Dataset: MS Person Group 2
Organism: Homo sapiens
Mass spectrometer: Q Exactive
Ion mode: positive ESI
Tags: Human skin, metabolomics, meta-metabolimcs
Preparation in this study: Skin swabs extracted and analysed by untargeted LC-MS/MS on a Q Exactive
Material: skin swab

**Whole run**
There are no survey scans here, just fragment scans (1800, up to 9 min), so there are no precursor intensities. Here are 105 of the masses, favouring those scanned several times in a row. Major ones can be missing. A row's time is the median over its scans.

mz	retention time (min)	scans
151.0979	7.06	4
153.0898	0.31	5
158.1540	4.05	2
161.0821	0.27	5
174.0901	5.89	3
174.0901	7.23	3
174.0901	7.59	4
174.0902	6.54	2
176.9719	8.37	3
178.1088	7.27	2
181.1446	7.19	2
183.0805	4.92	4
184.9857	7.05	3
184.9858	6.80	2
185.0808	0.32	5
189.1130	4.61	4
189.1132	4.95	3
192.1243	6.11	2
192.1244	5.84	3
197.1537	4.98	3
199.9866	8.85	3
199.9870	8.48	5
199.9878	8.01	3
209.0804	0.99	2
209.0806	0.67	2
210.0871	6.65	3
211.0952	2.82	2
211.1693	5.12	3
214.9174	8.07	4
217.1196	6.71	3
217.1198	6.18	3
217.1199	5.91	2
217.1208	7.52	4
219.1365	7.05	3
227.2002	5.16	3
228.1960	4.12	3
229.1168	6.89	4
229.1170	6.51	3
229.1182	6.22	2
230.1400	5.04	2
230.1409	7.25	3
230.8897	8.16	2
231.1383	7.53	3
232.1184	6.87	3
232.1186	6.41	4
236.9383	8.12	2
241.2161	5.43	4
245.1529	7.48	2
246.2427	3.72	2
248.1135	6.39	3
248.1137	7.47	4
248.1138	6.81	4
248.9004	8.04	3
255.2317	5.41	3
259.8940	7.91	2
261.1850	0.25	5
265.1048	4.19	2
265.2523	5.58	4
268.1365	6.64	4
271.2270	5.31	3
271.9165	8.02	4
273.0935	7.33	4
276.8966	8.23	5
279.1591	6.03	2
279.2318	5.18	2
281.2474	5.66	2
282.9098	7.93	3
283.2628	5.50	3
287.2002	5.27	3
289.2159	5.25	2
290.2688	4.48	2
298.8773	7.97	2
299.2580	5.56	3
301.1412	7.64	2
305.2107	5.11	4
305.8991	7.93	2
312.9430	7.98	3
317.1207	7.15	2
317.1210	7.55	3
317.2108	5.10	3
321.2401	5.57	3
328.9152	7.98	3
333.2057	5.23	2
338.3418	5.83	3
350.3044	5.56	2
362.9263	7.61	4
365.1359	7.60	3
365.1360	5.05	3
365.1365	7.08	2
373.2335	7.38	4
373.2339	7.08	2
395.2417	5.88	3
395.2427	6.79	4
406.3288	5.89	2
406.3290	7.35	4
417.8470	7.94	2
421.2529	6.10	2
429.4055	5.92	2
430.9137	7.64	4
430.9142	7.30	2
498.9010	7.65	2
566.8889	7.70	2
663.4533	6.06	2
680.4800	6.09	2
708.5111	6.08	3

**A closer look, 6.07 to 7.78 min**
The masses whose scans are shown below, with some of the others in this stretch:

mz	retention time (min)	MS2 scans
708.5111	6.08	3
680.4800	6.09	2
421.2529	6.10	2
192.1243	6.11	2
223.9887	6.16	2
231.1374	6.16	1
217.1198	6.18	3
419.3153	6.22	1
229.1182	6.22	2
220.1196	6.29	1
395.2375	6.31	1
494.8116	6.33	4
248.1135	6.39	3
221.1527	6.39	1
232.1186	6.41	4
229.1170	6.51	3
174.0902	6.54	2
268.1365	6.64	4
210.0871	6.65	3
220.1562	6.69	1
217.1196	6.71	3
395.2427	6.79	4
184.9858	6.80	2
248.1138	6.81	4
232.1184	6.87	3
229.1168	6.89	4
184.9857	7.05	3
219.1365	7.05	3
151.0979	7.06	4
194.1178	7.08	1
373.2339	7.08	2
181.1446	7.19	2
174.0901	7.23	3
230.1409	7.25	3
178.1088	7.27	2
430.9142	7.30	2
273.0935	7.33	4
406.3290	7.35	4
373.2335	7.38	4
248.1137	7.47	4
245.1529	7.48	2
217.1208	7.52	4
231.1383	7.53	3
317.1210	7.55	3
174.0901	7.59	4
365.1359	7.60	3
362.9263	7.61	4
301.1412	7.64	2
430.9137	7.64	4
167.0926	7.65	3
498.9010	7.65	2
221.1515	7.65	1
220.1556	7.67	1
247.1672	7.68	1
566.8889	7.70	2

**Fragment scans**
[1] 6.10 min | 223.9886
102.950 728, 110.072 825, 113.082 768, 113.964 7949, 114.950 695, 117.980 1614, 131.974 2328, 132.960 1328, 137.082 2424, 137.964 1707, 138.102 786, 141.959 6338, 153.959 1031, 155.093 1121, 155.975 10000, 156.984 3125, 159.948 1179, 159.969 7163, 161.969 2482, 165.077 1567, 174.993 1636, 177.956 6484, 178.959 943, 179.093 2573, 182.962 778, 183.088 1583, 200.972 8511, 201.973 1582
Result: Likely inorganic or metal-containing ion.

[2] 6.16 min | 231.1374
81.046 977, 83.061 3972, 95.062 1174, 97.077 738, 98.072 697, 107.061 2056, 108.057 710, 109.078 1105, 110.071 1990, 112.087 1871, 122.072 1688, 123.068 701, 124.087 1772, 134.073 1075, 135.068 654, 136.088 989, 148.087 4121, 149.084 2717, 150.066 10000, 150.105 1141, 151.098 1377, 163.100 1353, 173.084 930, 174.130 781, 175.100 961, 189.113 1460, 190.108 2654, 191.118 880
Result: Fragments with one fitting formula: 124.087 C6H10N3+, 122.072 C6H8N3+, 112.087 C5H10N3+, 110.071 C5H8N3+, 83.061 C4H7N2+.

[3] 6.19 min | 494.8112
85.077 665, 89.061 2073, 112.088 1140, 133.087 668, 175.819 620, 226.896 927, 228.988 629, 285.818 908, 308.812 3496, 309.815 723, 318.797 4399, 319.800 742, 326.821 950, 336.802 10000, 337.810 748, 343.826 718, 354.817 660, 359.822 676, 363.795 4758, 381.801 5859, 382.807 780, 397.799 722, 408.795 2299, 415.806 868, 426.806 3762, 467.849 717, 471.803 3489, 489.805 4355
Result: Likely inorganic or metal-containing ion.

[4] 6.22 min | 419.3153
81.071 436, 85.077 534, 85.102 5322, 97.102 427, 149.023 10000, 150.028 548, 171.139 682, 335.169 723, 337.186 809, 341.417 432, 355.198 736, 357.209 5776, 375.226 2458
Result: Tentatively Diisononyl phthalate, CC(C)CCCCCCOC(=O)c1ccccc1C(=O)OCCCCCCC(C)C or a related isomer (C26H42O4, [M+H]+).
Peaks:
- 81.071 C6H9+
- 85.102 C6H13+
- 97.102 C7H13+
- 149.023 C8H5O3+
- 171.139 C10H19O2+

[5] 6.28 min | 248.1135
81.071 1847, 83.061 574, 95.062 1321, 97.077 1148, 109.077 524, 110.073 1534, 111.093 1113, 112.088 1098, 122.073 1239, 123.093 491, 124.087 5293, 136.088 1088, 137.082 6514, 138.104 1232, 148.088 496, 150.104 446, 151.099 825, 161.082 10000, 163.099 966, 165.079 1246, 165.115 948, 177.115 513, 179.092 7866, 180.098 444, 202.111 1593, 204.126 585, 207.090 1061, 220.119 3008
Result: Tentative composition C11H14N5O2+.
Peaks:
- 81.071 C6H9+
- 83.061 C4H7N2+
- 109.077 C6H9N2+
- 122.073 C8H10O+•
- 124.087 C6H10N3+
- 137.082 C6H9N4+
- 148.088 C8H10N3+
- 151.099 C7H11N4+
- 161.082 C8H9N4+
- 163.099 C8H11N4+
- 165.079 C9H11NO2+•
- 179.092 C8H11N4O+
- 220.119 C10H14N5O+

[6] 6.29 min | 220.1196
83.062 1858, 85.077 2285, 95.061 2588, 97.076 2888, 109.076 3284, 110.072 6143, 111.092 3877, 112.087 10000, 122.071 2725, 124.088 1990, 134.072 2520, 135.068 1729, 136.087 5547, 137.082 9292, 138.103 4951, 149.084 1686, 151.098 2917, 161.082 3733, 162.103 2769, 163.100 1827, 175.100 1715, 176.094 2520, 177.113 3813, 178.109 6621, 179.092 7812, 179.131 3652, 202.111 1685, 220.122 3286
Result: Tentative composition C10H14N5O+.
Peaks:
- 95.061 C5H7N2+
- 97.076 C5H9N2+
- 109.076 C6H9N2+
- 110.072 C5H8N3+
- 111.092 C6H11N2+
- 112.087 C5H10N3+
- 122.071 C6H8N3+
- 134.072 C7H8N3+
- 135.068 C8H9NO+•
- 136.087 C7H10N3+
- 137.082 C6H9N4+
- 138.103 C7H12N3+
- 151.098 C7H11N4+
- 161.082 C8H9N4+
- 162.103 C9H12N3+
- 176.094 C8H10N5+
- 178.109 C8H12N5+
- 179.092 C8H11N4O+
- 220.122 C10H14N5O+ (precursor)

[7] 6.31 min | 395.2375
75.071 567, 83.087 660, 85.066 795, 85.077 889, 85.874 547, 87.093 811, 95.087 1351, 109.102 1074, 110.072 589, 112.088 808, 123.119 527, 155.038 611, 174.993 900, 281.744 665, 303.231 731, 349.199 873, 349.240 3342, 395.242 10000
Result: Fragments with one fitting formula: 109.102 C8H13+, 87.093 C4H11N2+.

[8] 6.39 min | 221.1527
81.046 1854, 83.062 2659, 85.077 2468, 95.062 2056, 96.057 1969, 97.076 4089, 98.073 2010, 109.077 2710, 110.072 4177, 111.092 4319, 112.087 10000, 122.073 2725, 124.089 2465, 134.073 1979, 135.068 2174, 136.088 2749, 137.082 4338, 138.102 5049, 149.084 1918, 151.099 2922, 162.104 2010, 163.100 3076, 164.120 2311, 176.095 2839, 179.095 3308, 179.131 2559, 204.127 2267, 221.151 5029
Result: Losses from the precursor: NH3 to 204.127, C2H7N to 176.095. Fragments with one fitting formula: 112.087 C5H10N3+.

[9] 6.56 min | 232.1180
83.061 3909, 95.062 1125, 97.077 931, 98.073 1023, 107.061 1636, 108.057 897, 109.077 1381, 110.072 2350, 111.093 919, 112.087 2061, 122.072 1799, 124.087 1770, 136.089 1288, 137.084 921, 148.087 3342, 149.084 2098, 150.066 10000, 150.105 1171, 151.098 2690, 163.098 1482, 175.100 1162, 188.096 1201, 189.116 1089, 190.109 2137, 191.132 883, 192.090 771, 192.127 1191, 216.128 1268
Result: Losses from the precursor: C2H2O to 190.109. Fragments with one fitting formula: 151.098 C7H11N4+, 148.087 C8H10N3+, 124.087 C6H10N3+, 122.072 C6H8N3+, 112.087 C5H10N3+, 110.072 C5H8N3+, 109.077 C6H9N2+, 107.061 C6H7N2+, 83.061 C4H7N2+.

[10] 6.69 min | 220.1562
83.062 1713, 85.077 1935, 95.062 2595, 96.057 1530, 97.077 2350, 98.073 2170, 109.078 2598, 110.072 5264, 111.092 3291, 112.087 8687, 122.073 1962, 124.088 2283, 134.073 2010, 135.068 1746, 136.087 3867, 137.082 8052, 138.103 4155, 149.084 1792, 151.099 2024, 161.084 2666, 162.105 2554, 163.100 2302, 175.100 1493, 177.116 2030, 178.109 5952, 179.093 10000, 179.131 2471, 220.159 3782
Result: Losses from the precursor: C3H6 to 178.109, C2H7N to 175.100, C3H9N to 161.084. Fragments with one fitting formula: 138.103 C7H12N3+, 136.087 C7H10N3+, 112.087 C5H10N3+, 111.092 C6H11N2+, 110.072 C5H8N3+.

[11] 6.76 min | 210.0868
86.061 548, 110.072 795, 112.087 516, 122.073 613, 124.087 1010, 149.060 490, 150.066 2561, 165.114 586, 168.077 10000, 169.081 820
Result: Tentative composition C9H12N3O3+.
Peaks:
- 86.061 C4H8NO+
- 110.072 C5H8N3+
- 112.087 C5H10N3+
- 124.087 C6H10N3+
- 150.066 C7H8N3O+
- 168.077 C7H10N3O2+

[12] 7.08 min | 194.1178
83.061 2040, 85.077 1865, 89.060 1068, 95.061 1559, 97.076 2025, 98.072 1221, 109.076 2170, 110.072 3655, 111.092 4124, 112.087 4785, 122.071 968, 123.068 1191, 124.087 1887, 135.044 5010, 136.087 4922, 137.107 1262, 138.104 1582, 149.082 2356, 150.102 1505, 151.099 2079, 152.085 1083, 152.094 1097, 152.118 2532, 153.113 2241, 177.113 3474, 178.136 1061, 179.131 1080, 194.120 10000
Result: Losses from the precursor: C3H9N to 135.044. Fragments with one fitting formula: 152.118 C8H14N3+, 150.102 C8H12N3+, 137.107 C8H13N2+, 136.087 C7H10N3+, 124.087 C6H10N3+, 122.071 C6H8N3+, 89.060 C4H9O2+, 85.077 C4H9N2+.

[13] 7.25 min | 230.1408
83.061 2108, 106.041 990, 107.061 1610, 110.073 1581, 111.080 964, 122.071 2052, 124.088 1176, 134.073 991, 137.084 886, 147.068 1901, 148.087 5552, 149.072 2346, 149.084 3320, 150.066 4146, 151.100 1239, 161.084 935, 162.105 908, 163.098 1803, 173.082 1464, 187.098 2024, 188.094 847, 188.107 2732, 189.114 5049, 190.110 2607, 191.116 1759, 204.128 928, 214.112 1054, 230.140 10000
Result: Tentative composition C12H16N5+. Another ion of the same compound would help confirm this.
Peaks:
- 83.061 C4H7N2+
- 106.041 C5H4N3+
- 107.061 C6H7N2+
- 122.071 C6H8N3+
- 148.087 C8H10N3+
- 163.098 C8H11N4+
- 173.082 C9H9N4+
- 187.098 C10H11N4+
- 188.094 C9H10N5+
- 188.107 C10H12N4+•
- 189.114 C10H13N4+
- 190.110 C9H12N5+
- 191.116 C9H13N5+•
- 230.140 C12H16N5+ (precursor)

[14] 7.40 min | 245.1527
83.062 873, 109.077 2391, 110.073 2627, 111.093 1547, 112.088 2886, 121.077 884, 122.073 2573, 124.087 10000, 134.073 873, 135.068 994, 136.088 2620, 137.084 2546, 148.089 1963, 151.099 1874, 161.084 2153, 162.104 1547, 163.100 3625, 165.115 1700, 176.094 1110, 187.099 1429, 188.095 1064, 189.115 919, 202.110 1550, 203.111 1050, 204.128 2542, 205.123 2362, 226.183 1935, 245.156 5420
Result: Fragments with one fitting formula: 124.087 C6H10N3+.

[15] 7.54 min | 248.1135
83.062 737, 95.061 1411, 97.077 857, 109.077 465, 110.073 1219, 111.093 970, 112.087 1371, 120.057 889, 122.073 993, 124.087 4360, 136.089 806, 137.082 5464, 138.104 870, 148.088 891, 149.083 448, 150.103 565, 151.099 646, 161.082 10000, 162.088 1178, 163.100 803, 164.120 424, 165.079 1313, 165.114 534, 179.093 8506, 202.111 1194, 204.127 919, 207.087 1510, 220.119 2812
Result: Tentative composition C11H14N5O2+.
Peaks:
- 83.062 C4H7N2+
- 95.061 C5H7N2+
- 97.077 C5H9N2+
- 109.077 C6H9N2+
- 112.087 C5H10N3+
- 120.057 C6H6N3+
- 124.087 C6H10N3+
- 137.082 C6H9N4+
- 149.083 C7H9N4+
- 150.103 C8H12N3+
- 151.099 C7H11N4+
- 161.082 C8H9N4+
- 165.079 C9H11NO2+•
- 165.114 C8H13N4+
- 179.093 C8H11N4O+
- 220.119 C10H14N5O+

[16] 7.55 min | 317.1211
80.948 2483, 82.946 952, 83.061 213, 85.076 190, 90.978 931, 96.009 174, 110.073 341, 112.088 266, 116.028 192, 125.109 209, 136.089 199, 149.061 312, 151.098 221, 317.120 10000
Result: Fragments with one fitting formula: 96.009 C4H2NO2+, 85.076 C4H9N2+.

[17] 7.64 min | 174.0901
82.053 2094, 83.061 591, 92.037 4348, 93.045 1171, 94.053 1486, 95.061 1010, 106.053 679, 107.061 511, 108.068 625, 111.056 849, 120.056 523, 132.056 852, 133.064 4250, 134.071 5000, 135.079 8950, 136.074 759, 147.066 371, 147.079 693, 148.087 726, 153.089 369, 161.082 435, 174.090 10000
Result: Fragments with one fitting formula: 134.071 C7H8N3+, 132.056 C7H6N3+, 120.056 C6H6N3+, 107.061 C6H7N2+.

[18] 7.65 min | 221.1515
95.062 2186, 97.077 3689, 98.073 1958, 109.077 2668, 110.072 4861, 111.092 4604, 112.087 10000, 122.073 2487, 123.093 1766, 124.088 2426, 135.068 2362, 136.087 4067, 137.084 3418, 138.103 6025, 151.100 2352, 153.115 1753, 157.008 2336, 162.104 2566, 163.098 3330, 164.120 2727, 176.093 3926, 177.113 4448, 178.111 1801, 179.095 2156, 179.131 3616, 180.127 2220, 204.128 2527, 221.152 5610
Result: Tentative composition C10H17N6+. The call may need more than this one scan.

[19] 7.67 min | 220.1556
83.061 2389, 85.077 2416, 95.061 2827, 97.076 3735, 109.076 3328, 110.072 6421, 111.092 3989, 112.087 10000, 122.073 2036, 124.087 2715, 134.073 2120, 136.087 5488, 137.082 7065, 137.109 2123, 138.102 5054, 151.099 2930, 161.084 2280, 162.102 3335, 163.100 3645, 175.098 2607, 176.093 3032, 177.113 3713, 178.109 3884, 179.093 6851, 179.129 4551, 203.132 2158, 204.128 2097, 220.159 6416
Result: Losses from the precursor: C3H6 to 178.109, C2H7N to 175.098. Fragments with one fitting formula: 138.102 C7H12N3+, 136.087 C7H10N3+, 124.087 C6H10N3+, 112.087 C5H10N3+, 111.092 C6H11N2+, 110.072 C5H8N3+, 109.076 C6H9N2+, 97.076 C5H9N2+, 95.061 C5H7N2+, 85.077 C4H9N2+, 83.061 C4H7N2+.

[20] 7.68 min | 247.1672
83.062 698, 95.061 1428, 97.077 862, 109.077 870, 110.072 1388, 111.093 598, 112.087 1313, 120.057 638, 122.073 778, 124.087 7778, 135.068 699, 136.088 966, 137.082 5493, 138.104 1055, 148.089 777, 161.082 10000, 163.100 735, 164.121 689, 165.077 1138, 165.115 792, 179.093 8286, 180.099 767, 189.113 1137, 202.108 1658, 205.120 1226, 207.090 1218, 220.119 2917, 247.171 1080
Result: Tentative composition C12H19N6+. The call may need more than this one scan.
Peaks:
- 95.061 C5H7N2+
- 110.072 C5H8N3+
- 111.093 C6H11N2+
- 112.087 C5H10N3+
- 120.057 C6H6N3+
- 124.087 C6H10N3+
- 136.088 C7H10N3+
- 137.082 C6H9N4+
- 161.082 C8H9N4+
- 189.113 C10H13N4+
- 202.108 C10H12N5+
- 205.120 C9H13N6+

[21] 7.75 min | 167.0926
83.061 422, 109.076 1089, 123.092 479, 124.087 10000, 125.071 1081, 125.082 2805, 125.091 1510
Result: Likely formula C7H10N4O ([M+H]+, ion C7H11N4O+).
Structure candidates for C7H10N4O [M+H]+, most likely first:
- N-(2-amino-6-methylpyrimidin-4-yl)acetamide, CC(=O)Nc1cc(C)nc(N)n1 0.06
- CC(=O)Nc1nnc(C)c(C)n1 (in silico) 0.05
- something else 0.89
Peaks:
- 83.061 C4H7N2+
- 109.076 C6H9N2+
- 124.087 C6H10N3+
- 125.071 C6H9N2O+
- 125.082 C5H9N4+

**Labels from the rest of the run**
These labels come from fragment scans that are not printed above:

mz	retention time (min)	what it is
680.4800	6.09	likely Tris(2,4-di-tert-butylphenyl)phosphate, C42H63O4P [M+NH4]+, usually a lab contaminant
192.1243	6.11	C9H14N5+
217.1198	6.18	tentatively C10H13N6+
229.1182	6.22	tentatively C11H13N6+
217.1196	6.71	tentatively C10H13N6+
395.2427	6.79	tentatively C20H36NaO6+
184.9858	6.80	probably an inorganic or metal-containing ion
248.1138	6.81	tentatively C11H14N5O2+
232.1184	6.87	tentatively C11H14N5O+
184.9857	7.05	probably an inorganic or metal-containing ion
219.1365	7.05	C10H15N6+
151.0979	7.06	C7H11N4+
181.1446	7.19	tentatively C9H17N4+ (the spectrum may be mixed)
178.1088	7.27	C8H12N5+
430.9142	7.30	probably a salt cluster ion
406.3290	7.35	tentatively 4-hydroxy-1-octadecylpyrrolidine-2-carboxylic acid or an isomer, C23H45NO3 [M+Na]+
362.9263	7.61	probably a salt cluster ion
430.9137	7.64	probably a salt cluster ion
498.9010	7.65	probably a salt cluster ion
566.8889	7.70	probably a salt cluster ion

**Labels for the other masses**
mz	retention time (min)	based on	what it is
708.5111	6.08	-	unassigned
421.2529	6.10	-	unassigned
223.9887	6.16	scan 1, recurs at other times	probably an inorganic or metal-containing ion (perhaps background, or a peak's tail)
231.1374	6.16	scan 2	unassigned
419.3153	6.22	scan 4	tentatively Diisononyl phthalate or an isomer, C26H42O4 [M+H]+, usually a lab contaminant
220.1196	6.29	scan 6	tentatively C10H14N5O+
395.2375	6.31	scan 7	unassigned
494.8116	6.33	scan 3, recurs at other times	probably an inorganic or metal-containing ion (perhaps background, or a peak's tail)
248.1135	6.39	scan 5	tentatively C11H14N5O2+
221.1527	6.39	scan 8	unassigned
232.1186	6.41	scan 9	unassigned
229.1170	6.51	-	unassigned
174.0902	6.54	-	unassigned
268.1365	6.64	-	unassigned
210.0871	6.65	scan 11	tentatively C9H12N3O3+
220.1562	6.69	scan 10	unassigned
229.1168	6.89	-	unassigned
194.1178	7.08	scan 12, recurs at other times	unassigned (perhaps background, or a peak's tail)
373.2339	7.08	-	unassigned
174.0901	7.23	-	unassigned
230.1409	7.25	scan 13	tentatively C12H16N5+
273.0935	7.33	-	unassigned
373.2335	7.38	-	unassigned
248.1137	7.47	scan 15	tentatively C11H14N5O2+
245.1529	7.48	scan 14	unassigned
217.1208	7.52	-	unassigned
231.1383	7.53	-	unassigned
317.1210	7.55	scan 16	unassigned
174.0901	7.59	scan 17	unassigned
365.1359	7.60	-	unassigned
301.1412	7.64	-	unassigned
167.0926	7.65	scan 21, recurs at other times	probably C7H10N4O [M+H]+ (perhaps background, or a peak's tail)
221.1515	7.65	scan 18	tentatively C10H17N6+
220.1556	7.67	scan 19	unassigned
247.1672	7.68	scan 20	tentatively C12H19N6+